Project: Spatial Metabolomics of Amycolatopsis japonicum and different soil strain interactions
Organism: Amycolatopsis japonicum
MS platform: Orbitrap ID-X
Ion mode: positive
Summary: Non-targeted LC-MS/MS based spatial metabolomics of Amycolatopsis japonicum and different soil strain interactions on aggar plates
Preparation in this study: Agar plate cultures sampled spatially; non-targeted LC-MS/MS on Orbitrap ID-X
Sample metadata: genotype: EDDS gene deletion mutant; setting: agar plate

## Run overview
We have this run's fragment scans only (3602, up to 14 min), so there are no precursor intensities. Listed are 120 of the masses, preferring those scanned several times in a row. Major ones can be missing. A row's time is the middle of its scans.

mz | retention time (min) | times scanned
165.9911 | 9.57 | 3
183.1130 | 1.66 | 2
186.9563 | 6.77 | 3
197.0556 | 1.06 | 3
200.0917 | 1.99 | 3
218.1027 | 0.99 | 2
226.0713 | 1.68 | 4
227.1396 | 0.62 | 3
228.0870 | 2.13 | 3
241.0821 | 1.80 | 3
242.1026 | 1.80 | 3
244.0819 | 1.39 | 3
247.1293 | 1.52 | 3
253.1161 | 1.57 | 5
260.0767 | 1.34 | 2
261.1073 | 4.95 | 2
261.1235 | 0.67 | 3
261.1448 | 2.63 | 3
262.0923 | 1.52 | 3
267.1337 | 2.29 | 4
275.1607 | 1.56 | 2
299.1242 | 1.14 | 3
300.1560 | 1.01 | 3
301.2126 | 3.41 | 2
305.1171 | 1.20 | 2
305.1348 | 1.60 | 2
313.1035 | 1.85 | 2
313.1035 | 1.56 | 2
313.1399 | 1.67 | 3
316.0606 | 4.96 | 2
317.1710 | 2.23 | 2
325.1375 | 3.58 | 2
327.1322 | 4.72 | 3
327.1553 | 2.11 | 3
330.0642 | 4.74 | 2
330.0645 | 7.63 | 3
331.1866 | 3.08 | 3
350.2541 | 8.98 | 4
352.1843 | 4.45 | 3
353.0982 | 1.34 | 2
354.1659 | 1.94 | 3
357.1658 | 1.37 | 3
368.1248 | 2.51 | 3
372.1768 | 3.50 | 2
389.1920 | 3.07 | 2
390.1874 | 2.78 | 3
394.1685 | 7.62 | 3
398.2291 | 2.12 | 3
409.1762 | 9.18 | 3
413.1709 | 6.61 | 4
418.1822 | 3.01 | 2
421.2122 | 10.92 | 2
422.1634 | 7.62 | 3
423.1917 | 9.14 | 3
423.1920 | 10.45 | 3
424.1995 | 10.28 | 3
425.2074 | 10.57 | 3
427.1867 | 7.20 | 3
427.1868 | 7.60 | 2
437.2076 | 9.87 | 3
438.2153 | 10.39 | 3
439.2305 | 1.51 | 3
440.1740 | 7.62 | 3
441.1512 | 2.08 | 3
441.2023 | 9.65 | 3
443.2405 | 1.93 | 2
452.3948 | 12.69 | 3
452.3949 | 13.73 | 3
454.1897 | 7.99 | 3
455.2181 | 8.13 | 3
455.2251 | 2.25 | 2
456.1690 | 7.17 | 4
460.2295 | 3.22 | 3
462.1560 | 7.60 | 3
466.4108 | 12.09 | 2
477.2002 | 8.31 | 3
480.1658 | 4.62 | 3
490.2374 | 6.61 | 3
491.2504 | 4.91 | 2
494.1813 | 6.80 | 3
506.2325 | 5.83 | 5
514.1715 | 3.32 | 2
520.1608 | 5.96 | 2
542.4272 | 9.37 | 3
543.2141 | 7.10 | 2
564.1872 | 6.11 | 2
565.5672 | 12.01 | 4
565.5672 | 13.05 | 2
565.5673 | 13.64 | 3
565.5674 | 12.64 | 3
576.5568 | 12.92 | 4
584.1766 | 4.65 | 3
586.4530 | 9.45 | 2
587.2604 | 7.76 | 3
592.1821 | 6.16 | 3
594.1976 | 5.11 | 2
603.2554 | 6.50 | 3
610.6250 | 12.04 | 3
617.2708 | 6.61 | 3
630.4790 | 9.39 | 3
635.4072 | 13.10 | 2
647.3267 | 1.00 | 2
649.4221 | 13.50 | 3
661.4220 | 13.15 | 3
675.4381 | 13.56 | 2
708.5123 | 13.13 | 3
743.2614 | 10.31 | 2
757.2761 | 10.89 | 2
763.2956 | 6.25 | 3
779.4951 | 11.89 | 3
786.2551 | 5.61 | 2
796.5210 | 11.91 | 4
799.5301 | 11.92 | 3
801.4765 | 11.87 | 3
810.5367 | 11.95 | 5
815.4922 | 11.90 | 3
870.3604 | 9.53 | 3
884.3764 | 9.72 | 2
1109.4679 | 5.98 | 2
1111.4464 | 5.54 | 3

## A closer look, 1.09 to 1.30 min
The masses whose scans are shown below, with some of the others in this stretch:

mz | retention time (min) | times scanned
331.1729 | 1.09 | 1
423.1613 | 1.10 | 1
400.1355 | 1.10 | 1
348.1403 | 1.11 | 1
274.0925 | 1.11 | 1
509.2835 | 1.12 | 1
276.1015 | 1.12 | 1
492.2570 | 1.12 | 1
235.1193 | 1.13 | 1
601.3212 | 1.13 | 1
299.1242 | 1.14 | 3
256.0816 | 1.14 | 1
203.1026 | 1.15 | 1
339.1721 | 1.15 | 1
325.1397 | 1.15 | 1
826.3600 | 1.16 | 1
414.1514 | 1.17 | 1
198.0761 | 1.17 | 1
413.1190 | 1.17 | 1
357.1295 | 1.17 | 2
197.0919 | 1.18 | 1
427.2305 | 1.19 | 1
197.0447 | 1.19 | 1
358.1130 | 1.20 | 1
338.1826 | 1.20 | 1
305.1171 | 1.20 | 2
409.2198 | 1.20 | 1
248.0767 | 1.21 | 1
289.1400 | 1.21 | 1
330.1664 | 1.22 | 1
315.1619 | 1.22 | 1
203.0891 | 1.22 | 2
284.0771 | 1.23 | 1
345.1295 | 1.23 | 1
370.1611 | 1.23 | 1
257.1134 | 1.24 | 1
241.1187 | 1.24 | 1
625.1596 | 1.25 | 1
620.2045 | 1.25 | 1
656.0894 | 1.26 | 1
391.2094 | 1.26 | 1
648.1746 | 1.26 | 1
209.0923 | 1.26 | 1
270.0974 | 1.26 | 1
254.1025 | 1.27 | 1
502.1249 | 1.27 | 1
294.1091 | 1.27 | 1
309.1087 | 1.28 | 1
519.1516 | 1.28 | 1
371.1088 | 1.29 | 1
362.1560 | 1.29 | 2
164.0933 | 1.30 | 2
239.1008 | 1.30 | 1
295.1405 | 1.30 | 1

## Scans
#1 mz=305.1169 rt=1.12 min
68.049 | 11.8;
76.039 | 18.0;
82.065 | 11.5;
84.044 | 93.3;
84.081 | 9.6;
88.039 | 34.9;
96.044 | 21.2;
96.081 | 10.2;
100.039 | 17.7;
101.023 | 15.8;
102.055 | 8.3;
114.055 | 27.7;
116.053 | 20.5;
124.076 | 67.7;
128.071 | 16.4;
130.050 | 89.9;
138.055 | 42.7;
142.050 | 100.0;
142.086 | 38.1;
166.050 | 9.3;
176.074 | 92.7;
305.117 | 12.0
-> Tentative composition C12H21N2O5S+.
Fragment ions: 68.049 = C4H6N+; 76.039 = C2H6NO2+; 82.065 = C5H8N+; 84.044 = C4H6NO+; 84.081 = C5H10N+; 88.039 = C3H6NO2+; 96.044 = C5H6NO+; 96.081 = C6H10N+; 100.039 = C4H6NO2+; 101.023 = C4H5O3+; 102.055 = C4H8NO2+; 114.055 = C5H8NO2+; 116.053 = C5H10NS+; 124.076 = C7H10NO+; 128.071 = C6H10NO2+; 130.050 = C5H8NO3+; 138.055 = C7H8NO2+; 142.050 = C6H8NO3+; 142.086 = C7H12NO2+; 166.050 = C8H8NO3+; 176.074 = C7H14NO2S+; 305.117 = C12H21N2O5S+ (precursor)

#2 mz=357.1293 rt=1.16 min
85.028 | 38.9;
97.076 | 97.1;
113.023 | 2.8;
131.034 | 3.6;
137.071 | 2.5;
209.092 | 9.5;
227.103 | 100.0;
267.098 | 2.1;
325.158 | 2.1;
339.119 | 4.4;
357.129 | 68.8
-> Tentative composition C15H21N2O8+. Another ion of the same compound would help confirm this.
Fragment ions: 85.028 = C4H5O2+; 97.076 = C5H9N2+; 209.092 = C10H13N2O3+; 227.103 = C10H15N2O4+; 339.119 = C15H19N2O7+ (H2O lost); 357.129 = C15H21N2O8+ (precursor)

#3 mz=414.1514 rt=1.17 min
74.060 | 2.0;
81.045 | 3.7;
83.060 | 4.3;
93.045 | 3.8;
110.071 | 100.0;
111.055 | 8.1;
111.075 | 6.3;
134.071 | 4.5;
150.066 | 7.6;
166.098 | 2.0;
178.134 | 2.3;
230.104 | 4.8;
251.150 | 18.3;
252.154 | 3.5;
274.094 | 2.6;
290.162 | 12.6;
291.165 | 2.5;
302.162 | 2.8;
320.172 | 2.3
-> Tentative composition C17H24N3O9+. Likely class: Carboxylic acids and derivatives.
Fragment ions: 83.060 = C4H7N2+; 110.071 = C5H8N3+; 111.055 = C5H7N2O+; 134.071 = C7H8N3+; 150.066 = C7H8N3O+; 290.162 = C16H22N2O3+•

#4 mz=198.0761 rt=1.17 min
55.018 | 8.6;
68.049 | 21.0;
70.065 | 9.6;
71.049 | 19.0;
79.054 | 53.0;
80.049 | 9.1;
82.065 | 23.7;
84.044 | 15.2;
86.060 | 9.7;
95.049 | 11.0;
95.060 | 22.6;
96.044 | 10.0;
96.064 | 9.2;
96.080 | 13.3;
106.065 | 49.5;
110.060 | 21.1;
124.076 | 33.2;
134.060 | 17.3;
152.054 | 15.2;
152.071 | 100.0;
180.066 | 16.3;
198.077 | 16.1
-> The ion is C9H12NO4+.
Fragment ions: 55.018 = C3H3O+; 68.049 = C4H6N+; 70.065 = C4H8N+; 71.049 = C4H7O+; 79.054 = C6H7+; 80.049 = C5H6N+; 82.065 = C5H8N+; 84.044 = C4H6NO+; 86.060 = C4H8NO+; 95.049 = C6H7O+; 96.044 = C5H6NO+; 96.080 = C6H10N+; 106.065 = C7H8N+ (C2H4O4 lost); 110.060 = C6H8NO+ (C3H4O3 lost); 124.076 = C7H10NO+ (C2H2O3 lost); 134.060 = C8H8NO+ (CH2O2 + H2O lost); 152.071 = C8H10NO2+ (CH2O2 lost); 180.066 = C9H10NO3+ (H2O lost); 198.077 = C9H12NO4+ (precursor)

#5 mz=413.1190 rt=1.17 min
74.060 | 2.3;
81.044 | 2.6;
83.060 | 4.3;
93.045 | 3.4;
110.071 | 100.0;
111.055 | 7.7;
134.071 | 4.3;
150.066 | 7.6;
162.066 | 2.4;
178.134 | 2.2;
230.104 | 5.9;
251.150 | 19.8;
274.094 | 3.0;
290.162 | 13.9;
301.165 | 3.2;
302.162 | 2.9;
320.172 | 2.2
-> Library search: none. No confident formula. Fragments with one fitting formula: 111.055 C5H7N2O+, 110.071 C5H8N3+. Commonly read as 110.071 (histidine immonium), though other structures fit.

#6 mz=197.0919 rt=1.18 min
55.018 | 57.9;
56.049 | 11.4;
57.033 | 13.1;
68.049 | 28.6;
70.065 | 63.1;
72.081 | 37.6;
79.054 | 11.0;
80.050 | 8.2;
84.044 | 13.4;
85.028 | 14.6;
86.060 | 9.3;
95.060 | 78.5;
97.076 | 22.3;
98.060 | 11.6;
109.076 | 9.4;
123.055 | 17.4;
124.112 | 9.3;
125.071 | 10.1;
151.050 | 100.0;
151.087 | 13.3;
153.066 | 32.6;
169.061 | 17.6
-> Likely formula C9H12N2O3 ([M+H]+, ion C9H13N2O3+).
Fragment ions: 55.018 = C3H3O+; 56.049 = C3H6N+; 57.033 = C3H5O+; 68.049 = C4H6N+; 70.065 = C4H8N+; 72.081 = C4H10N+; 79.054 = C6H7+; 80.050 = C5H6N+; 84.044 = C4H6NO+; 85.028 = C4H5O2+; 86.060 = C4H8NO+; 95.060 = C5H7N2+; 97.076 = C5H9N2+; 98.060 = C5H8NO+ (C4H5NO2 lost); 109.076 = C6H9N2+ (C3H4O3 lost); 123.055 = C6H7N2O+ (C3H6O2 lost); 125.071 = C6H9N2O+ (C3H4O2 lost); 151.050 = C7H7N2O2+ (C2H6O lost); 151.087 = C8H11N2O+ (CH2O2 lost); 153.066 = C7H9N2O2+ (C2H4O lost); 169.061 = C7H9N2O3+ (C2H4 lost)

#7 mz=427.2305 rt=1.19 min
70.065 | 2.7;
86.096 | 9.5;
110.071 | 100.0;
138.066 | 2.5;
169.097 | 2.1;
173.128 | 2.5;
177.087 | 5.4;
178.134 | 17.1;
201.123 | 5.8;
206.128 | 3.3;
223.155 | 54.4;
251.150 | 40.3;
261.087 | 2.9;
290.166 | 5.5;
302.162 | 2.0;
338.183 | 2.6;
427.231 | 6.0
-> Likely formula C18H30N6O6 ([M+H]+, ion C18H31N6O6+). Likely class: Polypeptides.
Fragment ions: 86.096 = C5H12N+; 110.071 = C5H8N3+; 177.087 = C6H13N2O4+; 178.134 = C10H16N3+; 201.123 = C9H17N2O3+; 223.155 = C11H19N4O+; 251.150 = C12H19N4O2+; 427.231 = C18H31N6O6+ (precursor)

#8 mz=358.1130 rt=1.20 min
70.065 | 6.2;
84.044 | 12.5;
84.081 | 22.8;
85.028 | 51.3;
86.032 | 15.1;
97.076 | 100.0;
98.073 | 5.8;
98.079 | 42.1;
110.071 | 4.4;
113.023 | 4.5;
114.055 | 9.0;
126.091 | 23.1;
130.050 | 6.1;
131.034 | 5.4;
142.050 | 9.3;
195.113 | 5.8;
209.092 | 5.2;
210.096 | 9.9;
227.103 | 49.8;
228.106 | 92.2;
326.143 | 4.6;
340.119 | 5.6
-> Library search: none. No confident formula. Fragments with one fitting formula: 142.050 C6H8NO3+, 131.034 C5H7O4+, 130.050 C5H8NO3+, 126.091 C7H12NO+, 114.055 C5H8NO2+, 97.076 C5H9N2+, 85.028 C4H5O2+, 84.081 C5H10N+, 84.044 C4H6NO+, 70.065 C4H8N+. Commonly read as 84.081 (lysine or pipecolate immonium), though other structures fit.

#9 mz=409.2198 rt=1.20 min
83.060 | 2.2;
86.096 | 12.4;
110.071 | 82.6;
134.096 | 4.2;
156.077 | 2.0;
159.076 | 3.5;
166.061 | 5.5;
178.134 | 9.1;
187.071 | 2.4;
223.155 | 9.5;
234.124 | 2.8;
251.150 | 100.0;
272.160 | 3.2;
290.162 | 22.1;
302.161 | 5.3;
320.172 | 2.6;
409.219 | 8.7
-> Appears at about the same time as scan 7, and the two masses fit one molecule, C18H30N6O6, as [M+H]+ there and [M+H-H2O]+ here. So this ion is probably C18H29N6O5+.
Fragment ions: 86.096 = C5H12N+; 110.071 = C5H8N3+; 134.096 = C9H12N+; 166.061 = C7H8N3O2+; 178.134 = C10H16N3+; 223.155 = C11H19N4O+; 251.150 = C12H19N4O2+; 290.162 = C14H20N5O2+; 302.161 = C15H20N5O2+; 409.219 = C18H29N6O5+ (precursor)

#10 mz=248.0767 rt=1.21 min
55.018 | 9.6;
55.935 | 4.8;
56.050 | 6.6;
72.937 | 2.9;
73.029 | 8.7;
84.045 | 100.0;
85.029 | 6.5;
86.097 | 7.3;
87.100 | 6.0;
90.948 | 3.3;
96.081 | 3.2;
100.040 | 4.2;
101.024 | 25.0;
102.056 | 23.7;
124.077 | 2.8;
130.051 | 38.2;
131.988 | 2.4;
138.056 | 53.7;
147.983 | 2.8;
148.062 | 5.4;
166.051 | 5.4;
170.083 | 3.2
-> Likely formula C9H13NO7 ([M+H]+, ion C9H14NO7+). Likely class: Carboxylic acids and derivatives.
Fragment ions: 55.018 = C3H3O+; 56.050 = C3H6N+; 73.029 = C3H5O2+; 84.045 = C4H6NO+; 85.029 = C4H5O2+; 86.097 = C5H12N+; 100.040 = C4H6NO2+; 101.024 = C4H5O3+; 102.056 = C4H8NO2+; 130.051 = C5H8NO3+
Structure candidates for C9H13NO7 [M+H]+, most likely first: 49% N(2)-Succinylglutamate, O=C(O)CCC(=O)NC(CCC(=O)O)C(=O)O; 51% something else

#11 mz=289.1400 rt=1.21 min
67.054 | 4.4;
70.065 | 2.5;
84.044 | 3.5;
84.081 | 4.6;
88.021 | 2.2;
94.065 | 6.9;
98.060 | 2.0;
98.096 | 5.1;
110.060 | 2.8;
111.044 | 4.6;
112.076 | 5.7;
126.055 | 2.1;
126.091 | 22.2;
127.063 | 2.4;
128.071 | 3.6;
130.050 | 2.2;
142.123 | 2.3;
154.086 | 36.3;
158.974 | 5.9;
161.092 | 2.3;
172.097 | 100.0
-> Likely formula C12H20N2O6 ([M+H]+, ion C12H21N2O6+). Likely class: Carboxylic acids and derivatives.
Fragment ions: 67.054 = C5H7+; 84.081 = C5H10N+; 94.065 = C6H8N+; 98.096 = C6H12N+; 111.044 = C6H7O2+; 112.076 = C6H10NO+; 126.091 = C7H12NO+; 154.086 = C8H12NO2+; 172.097 = C8H14NO3+

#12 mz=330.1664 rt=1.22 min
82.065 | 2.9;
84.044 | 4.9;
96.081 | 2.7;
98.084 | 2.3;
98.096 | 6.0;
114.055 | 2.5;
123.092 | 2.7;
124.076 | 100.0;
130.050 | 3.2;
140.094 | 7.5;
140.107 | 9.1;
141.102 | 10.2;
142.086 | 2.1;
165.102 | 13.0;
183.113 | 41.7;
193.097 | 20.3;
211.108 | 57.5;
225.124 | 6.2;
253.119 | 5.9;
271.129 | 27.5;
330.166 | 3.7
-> Likely formula C14H23N3O6 ([M+H]+, ion C14H24N3O6+). Likely class: Carboxylic acids and derivatives.
Fragment ions: 84.044 = C4H6NO+; 98.096 = C6H12N+; 124.076 = C7H10NO+; 140.107 = C8H14NO+; 141.102 = C7H13N2O+; 165.102 = C9H13N2O+; 183.113 = C9H15N2O2+; 193.097 = C10H13N2O2+; 211.108 = C10H15N2O3+; 225.124 = C11H17N2O3+; 253.119 = C12H17N2O4+ (C2H7NO2 lost); 271.129 = C12H19N2O5+ (C2H5NO lost); 330.166 = C14H24N3O6+ (precursor)

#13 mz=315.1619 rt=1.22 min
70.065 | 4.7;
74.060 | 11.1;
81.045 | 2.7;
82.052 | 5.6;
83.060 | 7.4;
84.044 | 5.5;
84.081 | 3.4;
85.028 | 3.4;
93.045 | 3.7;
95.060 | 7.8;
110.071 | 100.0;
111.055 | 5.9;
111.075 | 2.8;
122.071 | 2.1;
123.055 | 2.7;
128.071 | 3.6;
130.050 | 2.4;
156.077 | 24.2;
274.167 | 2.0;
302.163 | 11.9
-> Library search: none. No confident formula. Fragments with one fitting formula: 156.077 C6H10N3O2+, 111.055 C5H7N2O+, 110.071 C5H8N3+, 95.060 C5H7N2+, 84.044 C4H6NO+, 83.060 C4H7N2+, 74.060 C3H8NO+. Commonly read as 110.071 (histidine immonium), though other structures fit.

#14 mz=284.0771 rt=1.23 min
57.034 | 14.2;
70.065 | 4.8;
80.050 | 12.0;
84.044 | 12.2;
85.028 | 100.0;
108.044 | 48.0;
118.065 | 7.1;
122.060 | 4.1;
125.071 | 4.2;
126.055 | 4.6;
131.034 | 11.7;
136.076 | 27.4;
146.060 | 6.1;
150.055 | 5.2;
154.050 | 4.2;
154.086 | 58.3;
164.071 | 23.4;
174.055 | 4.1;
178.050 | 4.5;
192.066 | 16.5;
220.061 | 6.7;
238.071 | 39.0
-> The ion is C12H14NO7+.
Fragment ions: 57.034 = C3H5O+; 70.065 = C4H8N+; 80.050 = C5H6N+; 84.044 = C4H6NO+; 85.028 = C4H5O2+; 108.044 = C6H6NO+; 118.065 = C8H8N+; 122.060 = C7H8NO+; 126.055 = C6H8NO2+; 131.034 = C5H7O4+; 136.076 = C8H10NO+; 146.060 = C9H8NO+; 150.055 = C8H8NO2+; 154.050 = C7H8NO3+; 154.086 = C8H12NO2+; 164.071 = C9H10NO2+; 174.055 = C10H8NO2+; 178.050 = C9H8NO3+; 192.066 = C10H10NO3+ (C2H4O4 lost); 220.061 = C11H10NO4+ (CH2O2 + H2O lost); 238.071 = C11H12NO5+ (CH2O2 lost)

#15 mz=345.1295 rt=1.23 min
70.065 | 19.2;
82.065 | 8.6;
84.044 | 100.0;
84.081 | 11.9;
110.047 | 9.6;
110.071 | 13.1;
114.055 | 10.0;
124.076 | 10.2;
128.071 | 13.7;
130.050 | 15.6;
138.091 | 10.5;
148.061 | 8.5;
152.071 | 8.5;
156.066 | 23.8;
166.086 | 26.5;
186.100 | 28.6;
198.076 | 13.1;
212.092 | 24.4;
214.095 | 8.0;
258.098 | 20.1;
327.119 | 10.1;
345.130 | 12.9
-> Tentative composition C14H21N2O8+. Likely class: Carboxylic acids and derivatives.
Fragment ions: 70.065 = C4H8N+; 82.065 = C5H8N+; 84.044 = C4H6NO+; 84.081 = C5H10N+; 114.055 = C5H8NO2+; 124.076 = C7H10NO+; 128.071 = C6H10NO2+; 130.050 = C5H8NO3+; 138.091 = C8H12NO+; 148.061 = C5H10NO4+; 152.071 = C8H10NO2+; 156.066 = C7H10NO3+; 166.086 = C9H12NO2+; 198.076 = C9H12NO4+; 212.092 = C10H14NO4+; 327.119 = C14H19N2O7+ (H2O lost); 345.130 = C14H21N2O8+ (precursor)

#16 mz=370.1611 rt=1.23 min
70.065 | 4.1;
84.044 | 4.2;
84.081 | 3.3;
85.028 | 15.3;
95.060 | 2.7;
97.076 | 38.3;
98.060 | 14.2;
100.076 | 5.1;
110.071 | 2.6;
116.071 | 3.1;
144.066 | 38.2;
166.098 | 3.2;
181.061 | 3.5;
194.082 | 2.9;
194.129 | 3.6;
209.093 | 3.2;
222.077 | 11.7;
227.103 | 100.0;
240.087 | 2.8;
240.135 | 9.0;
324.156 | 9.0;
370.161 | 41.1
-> Tentative composition C16H24N3O7+. Likely class: Carboxylic acids and derivatives.
Fragment ions: 70.065 = C4H8N+; 84.044 = C4H6NO+; 85.028 = C4H5O2+; 97.076 = C5H9N2+; 98.060 = C5H8NO+; 100.076 = C5H10NO+; 144.066 = C6H10NO3+; 222.077 = C11H12NO4+; 227.103 = C10H15N2O4+; 240.135 = C11H18N3O3+; 324.156 = C15H22N3O5+ (CH2O2 lost); 370.161 = C16H24N3O7+ (precursor)

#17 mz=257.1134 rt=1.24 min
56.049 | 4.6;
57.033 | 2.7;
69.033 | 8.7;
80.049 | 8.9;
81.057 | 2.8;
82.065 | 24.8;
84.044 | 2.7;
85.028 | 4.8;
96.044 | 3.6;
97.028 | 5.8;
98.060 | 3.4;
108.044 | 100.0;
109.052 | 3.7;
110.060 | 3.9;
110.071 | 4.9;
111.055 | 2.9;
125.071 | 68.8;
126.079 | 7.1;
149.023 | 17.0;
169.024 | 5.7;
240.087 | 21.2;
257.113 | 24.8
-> Tentatively 1-(beta-Ribofuranosyl)-1,4-dihydronicotinamide, NC(=O)C1=CN(C2OC(CO)C(O)C2O)C=CC1 (C11H16N2O5, [M+H]+).
Fragment ions: 56.049 = C3H6N+; 69.033 = C4H5O+; 80.049 = C5H6N+; 82.065 = C5H8N+; 85.028 = C4H5O2+; 97.028 = C5H5O2+; 108.044 = C6H6NO+; 125.071 = C6H9N2O+; 149.023 = C8H5O3+; 169.024 = C6H5N2O4+ (C5H12O lost); 240.087 = C11H14NO5+ (NH3 lost); 257.113 = C11H17N2O5+ (precursor)
Structure candidates for C11H16N2O5 [M+H]+, most likely first: 52% 1-(beta-Ribofuranosyl)-1,4-dihydronicotinamide, NC(=O)C1=CN(C2OC(CO)C(O)C2O)C=CC1; 48% something else

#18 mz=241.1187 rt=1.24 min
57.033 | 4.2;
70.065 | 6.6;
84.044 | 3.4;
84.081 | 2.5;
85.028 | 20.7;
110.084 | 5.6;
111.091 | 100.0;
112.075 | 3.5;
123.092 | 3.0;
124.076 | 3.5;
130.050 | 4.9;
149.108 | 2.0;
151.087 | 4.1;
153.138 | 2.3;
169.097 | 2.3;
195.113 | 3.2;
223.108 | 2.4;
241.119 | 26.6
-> The ion is C11H17N2O4+. Likely class: Carboxylic acids and derivatives.
Fragment ions: 57.033 = C3H5O+; 70.065 = C4H8N+; 85.028 = C4H5O2+; 111.091 = C6H11N2+; 130.050 = C5H8NO3+; 151.087 = C8H11N2O+ (C3H6O3 lost); 241.119 = C11H17N2O4+ (precursor)
Structure candidates for C11H16N2O4 [M+H]+, most likely first: 10% Cc1nc(C)n(C(CCC(=O)O)C(=O)O)c1C (in silico); 90% something else

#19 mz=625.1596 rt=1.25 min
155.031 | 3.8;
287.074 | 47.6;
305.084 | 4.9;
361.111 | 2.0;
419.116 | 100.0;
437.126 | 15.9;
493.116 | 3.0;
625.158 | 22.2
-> Likely formula C22H34O19 ([M+Na]+, ion C22H34NaO19+). Likely class: Organooxygen compounds.
Fragment ions: 287.074 = C10H16NaO8+; 305.084 = C10H18NaO9+; 419.116 = C15H24NaO12+; 437.126 = C15H26NaO13+; 625.158 = C22H34NaO19+ (precursor)
Structure candidates for C22H34O19 [M+Na]+, most likely first: 46% Ribocitrin, O=C(O)CCC(CC(=O)O)(OC1OC(CO)C(OC2OC(CO)C(O)C2OC2OC(CO)C(O)C2O)C1O)C(=O)O; 18% O=C(O)CCC(CC(=O)O)(OC1OC(CO)C(OC2OC(CO)C(O)C2O)C1OC1OC(CO)C(O)C1O)C(=O)O; 36% something else

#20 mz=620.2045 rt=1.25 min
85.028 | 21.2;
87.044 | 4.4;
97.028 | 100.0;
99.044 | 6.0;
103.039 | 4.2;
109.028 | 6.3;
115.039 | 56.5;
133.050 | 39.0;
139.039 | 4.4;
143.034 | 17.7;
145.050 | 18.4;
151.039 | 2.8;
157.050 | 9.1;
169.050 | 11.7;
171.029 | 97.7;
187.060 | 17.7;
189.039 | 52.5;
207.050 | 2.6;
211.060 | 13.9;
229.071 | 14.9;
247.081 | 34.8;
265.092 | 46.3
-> Comes out with scan 19, and the two masses fit one molecule, C22H34O19, as [M+Na]+ there and [M+NH4]+ here. That would make the ion C22H38NO19+.
Fragment ions: 85.028 = C4H5O2+; 87.044 = C4H7O2+; 97.028 = C5H5O2+; 99.044 = C5H7O2+; 103.039 = C4H7O3+; 109.028 = C6H5O2+; 115.039 = C5H7O3+; 133.050 = C5H9O4+; 139.039 = C7H7O3+; 143.034 = C6H7O4+; 145.050 = C6H9O4+; 157.050 = C7H9O4+; 169.050 = C8H9O4+; 171.029 = C7H7O5+; 187.060 = C8H11O5+; 189.039 = C7H9O6+; 211.060 = C10H11O5+; 229.071 = C10H13O6+; 247.081 = C10H15O7+; 265.092 = C10H17O8+
Structure candidates for C22H34O19 [M+NH4]+, most likely first: 43% Ribocitrin, O=C(O)CCC(CC(=O)O)(OC1OC(CO)C(OC2OC(CO)C(O)C2OC2OC(CO)C(O)C2O)C1O)C(=O)O; 11% O=C(O)CCC(CC(=O)O)(OC1OC(CO)C(OC2OC(CO)C(O)C2O)C1OC1OC(CO)C(O)C1O)C(=O)O; 46% something else

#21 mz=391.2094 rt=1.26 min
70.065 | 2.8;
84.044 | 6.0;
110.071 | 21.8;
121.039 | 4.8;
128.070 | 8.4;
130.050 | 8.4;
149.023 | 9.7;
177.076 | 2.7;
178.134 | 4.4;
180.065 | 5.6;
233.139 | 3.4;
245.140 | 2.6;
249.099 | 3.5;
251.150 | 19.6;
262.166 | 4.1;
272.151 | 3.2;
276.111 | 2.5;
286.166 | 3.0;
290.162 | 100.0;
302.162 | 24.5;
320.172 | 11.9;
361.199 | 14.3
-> Comes out with scan 7, and the two masses fit one molecule, C18H30N6O6, as [M+H]+ there and [M+H-2H2O]+ here. Going by this scan only: Tentative composition C20H32NaO6+. The call may need more than this one scan.

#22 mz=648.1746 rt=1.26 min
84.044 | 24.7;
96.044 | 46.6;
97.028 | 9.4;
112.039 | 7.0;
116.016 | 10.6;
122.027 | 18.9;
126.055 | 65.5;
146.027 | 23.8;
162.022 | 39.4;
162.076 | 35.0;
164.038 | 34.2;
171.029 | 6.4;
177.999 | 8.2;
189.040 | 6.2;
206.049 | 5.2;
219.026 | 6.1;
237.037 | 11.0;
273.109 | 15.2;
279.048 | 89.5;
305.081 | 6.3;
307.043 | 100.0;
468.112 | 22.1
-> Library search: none. No confident formula. Precursor loses C6H12O6 to 468.112. Fragments with one fitting formula: 171.029 C7H7O5+, 162.076 C6H12NO4+, 126.055 C6H8NO2+, 112.039 C5H6NO2+, 97.028 C5H5O2+, 96.044 C5H6NO+, 84.044 C4H6NO+. Commonly read as 84.044 (glutamate or glutamine fragment), though other structures fit.

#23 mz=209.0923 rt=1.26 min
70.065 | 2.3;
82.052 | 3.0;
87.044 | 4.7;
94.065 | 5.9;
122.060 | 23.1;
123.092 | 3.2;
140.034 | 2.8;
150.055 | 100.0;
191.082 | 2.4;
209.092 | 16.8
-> The ion is C10H13N2O3+.
Fragment ions: 87.044 = C4H7O2+; 94.065 = C6H8N+; 122.060 = C7H8NO+ (C3H5NO2 lost); 150.055 = C8H8NO2+ (C2H5NO lost); 209.092 = C10H13N2O3+ (precursor)

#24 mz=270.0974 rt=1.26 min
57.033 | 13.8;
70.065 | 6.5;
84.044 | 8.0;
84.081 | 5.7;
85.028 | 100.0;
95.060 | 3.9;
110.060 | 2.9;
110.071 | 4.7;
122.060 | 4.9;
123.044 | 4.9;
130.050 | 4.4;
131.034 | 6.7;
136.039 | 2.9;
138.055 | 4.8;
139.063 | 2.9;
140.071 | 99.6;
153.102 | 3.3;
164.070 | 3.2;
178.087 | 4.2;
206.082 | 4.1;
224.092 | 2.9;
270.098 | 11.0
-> The ion is C12H16NO6+. Likely class: Carboxylic acids and derivatives.
Fragment ions: 57.033 = C3H5O+; 70.065 = C4H8N+; 84.044 = C4H6NO+; 84.081 = C5H10N+; 85.028 = C4H5O2+; 122.060 = C7H8NO+; 123.044 = C7H7O2+; 130.050 = C5H8NO3+; 131.034 = C5H7O4+; 138.055 = C7H8NO2+; 140.071 = C7H10NO2+; 178.087 = C10H12NO2+ (C2H4O4 lost); 206.082 = C11H12NO3+ (CH2O2 + H2O lost); 270.098 = C12H16NO6+ (precursor)

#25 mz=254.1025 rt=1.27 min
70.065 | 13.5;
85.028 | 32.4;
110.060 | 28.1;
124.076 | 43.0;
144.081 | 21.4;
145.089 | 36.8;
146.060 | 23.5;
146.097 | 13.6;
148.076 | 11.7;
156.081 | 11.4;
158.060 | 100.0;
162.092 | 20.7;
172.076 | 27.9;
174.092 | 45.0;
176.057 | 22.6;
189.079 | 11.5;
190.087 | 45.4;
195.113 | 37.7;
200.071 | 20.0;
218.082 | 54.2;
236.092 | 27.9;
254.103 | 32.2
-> The ion is C12H16NO5+.
Fragment ions: 70.065 = C4H8N+; 85.028 = C4H5O2+; 110.060 = C6H8NO+; 124.076 = C7H10NO+; 144.081 = C10H10N+; 145.089 = C10H11N+•; 146.060 = C9H8NO+; 146.097 = C10H12N+; 148.076 = C9H10NO+; 156.081 = C11H10N+; 158.060 = C10H8NO+; 162.092 = C10H12NO+ (C2H4O4 lost); 172.076 = C11H10NO+; 174.092 = C11H12NO+ (CH4O4 lost); 189.079 = C11H11NO2+•; 190.087 = C11H12NO2+ (CH2O2 + H2O lost); 200.071 = C12H10NO2+ (3 H2O lost); 218.082 = C12H12NO3+ (2 H2O lost); 236.092 = C12H14NO4+ (H2O lost); 254.103 = C12H16NO5+ (precursor)

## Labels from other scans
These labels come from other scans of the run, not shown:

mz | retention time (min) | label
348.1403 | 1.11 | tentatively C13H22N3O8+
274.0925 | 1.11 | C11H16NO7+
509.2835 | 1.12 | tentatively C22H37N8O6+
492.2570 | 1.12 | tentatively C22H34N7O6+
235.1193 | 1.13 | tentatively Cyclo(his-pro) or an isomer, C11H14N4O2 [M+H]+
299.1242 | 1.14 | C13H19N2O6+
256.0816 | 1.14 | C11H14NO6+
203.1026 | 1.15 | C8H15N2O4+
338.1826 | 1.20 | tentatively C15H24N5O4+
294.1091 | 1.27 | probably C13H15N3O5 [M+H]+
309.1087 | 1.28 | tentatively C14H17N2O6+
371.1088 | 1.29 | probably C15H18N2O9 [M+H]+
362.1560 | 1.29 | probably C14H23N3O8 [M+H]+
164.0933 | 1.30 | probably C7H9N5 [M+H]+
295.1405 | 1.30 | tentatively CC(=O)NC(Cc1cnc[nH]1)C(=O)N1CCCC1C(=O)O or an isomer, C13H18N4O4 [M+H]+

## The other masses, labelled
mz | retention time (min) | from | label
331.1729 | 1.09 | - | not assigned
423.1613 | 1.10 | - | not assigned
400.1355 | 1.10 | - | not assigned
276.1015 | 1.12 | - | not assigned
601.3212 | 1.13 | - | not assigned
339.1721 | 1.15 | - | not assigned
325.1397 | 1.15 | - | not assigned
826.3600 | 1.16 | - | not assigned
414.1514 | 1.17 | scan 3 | tentatively C17H24N3O9+
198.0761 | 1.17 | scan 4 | C9H12NO4+
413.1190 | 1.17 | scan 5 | not assigned
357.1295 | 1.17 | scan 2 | tentatively C15H21N2O8+
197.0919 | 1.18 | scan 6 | probably C9H12N2O3 [M+H]+
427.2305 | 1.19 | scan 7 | probably C18H30N6O6 [M+H]+
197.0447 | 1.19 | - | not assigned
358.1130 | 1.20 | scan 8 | not assigned
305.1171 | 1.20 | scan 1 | tentatively C12H21N2O5S+
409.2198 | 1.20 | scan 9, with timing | probably [M+H-H2O]+ of the molecule that gives 427.2305 (C18H30N6O6)
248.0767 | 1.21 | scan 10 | probably C9H13NO7 [M+H]+
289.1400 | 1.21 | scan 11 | probably C12H20N2O6 [M+H]+
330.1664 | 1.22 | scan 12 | probably C14H23N3O6 [M+H]+
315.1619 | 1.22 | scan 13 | not assigned
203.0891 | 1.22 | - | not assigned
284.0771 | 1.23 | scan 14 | C12H14NO7+
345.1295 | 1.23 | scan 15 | tentatively C14H21N2O8+
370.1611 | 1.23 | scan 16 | tentatively C16H24N3O7+
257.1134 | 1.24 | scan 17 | tentatively 1-(beta-Ribofuranosyl)-1,4-dihydronicotinamide, C11H16N2O5 [M+H]+
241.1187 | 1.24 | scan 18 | C11H17N2O4+
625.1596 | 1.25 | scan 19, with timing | probably [M+Na]+ of the molecule that gives 620.2045 (C22H34O19)
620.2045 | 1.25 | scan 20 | probably C22H34O19 [M+NH4]+
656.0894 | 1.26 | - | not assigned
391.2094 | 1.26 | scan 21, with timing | tentatively C20H32NaO6+, though it may just be [M+H-2H2O]+ of the molecule that gives 427.2305 (C18H30N6O6)
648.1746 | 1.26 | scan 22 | not assigned
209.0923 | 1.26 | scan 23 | C10H13N2O3+
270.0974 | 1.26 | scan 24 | C12H16NO6+
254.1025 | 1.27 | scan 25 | C12H16NO5+
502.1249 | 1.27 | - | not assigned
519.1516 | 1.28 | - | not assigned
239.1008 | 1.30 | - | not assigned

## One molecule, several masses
- At 1.19 min, 2 masses probably come from one molecule, C18H30N6O6: 427.2305 [M+H]+ and 409.2198 [M+H-H2O]+.
- At 1.25 min, 2 masses probably come from one molecule, C22H34O19: 620.2045 [M+NH4]+ and 625.1596 [M+Na]+.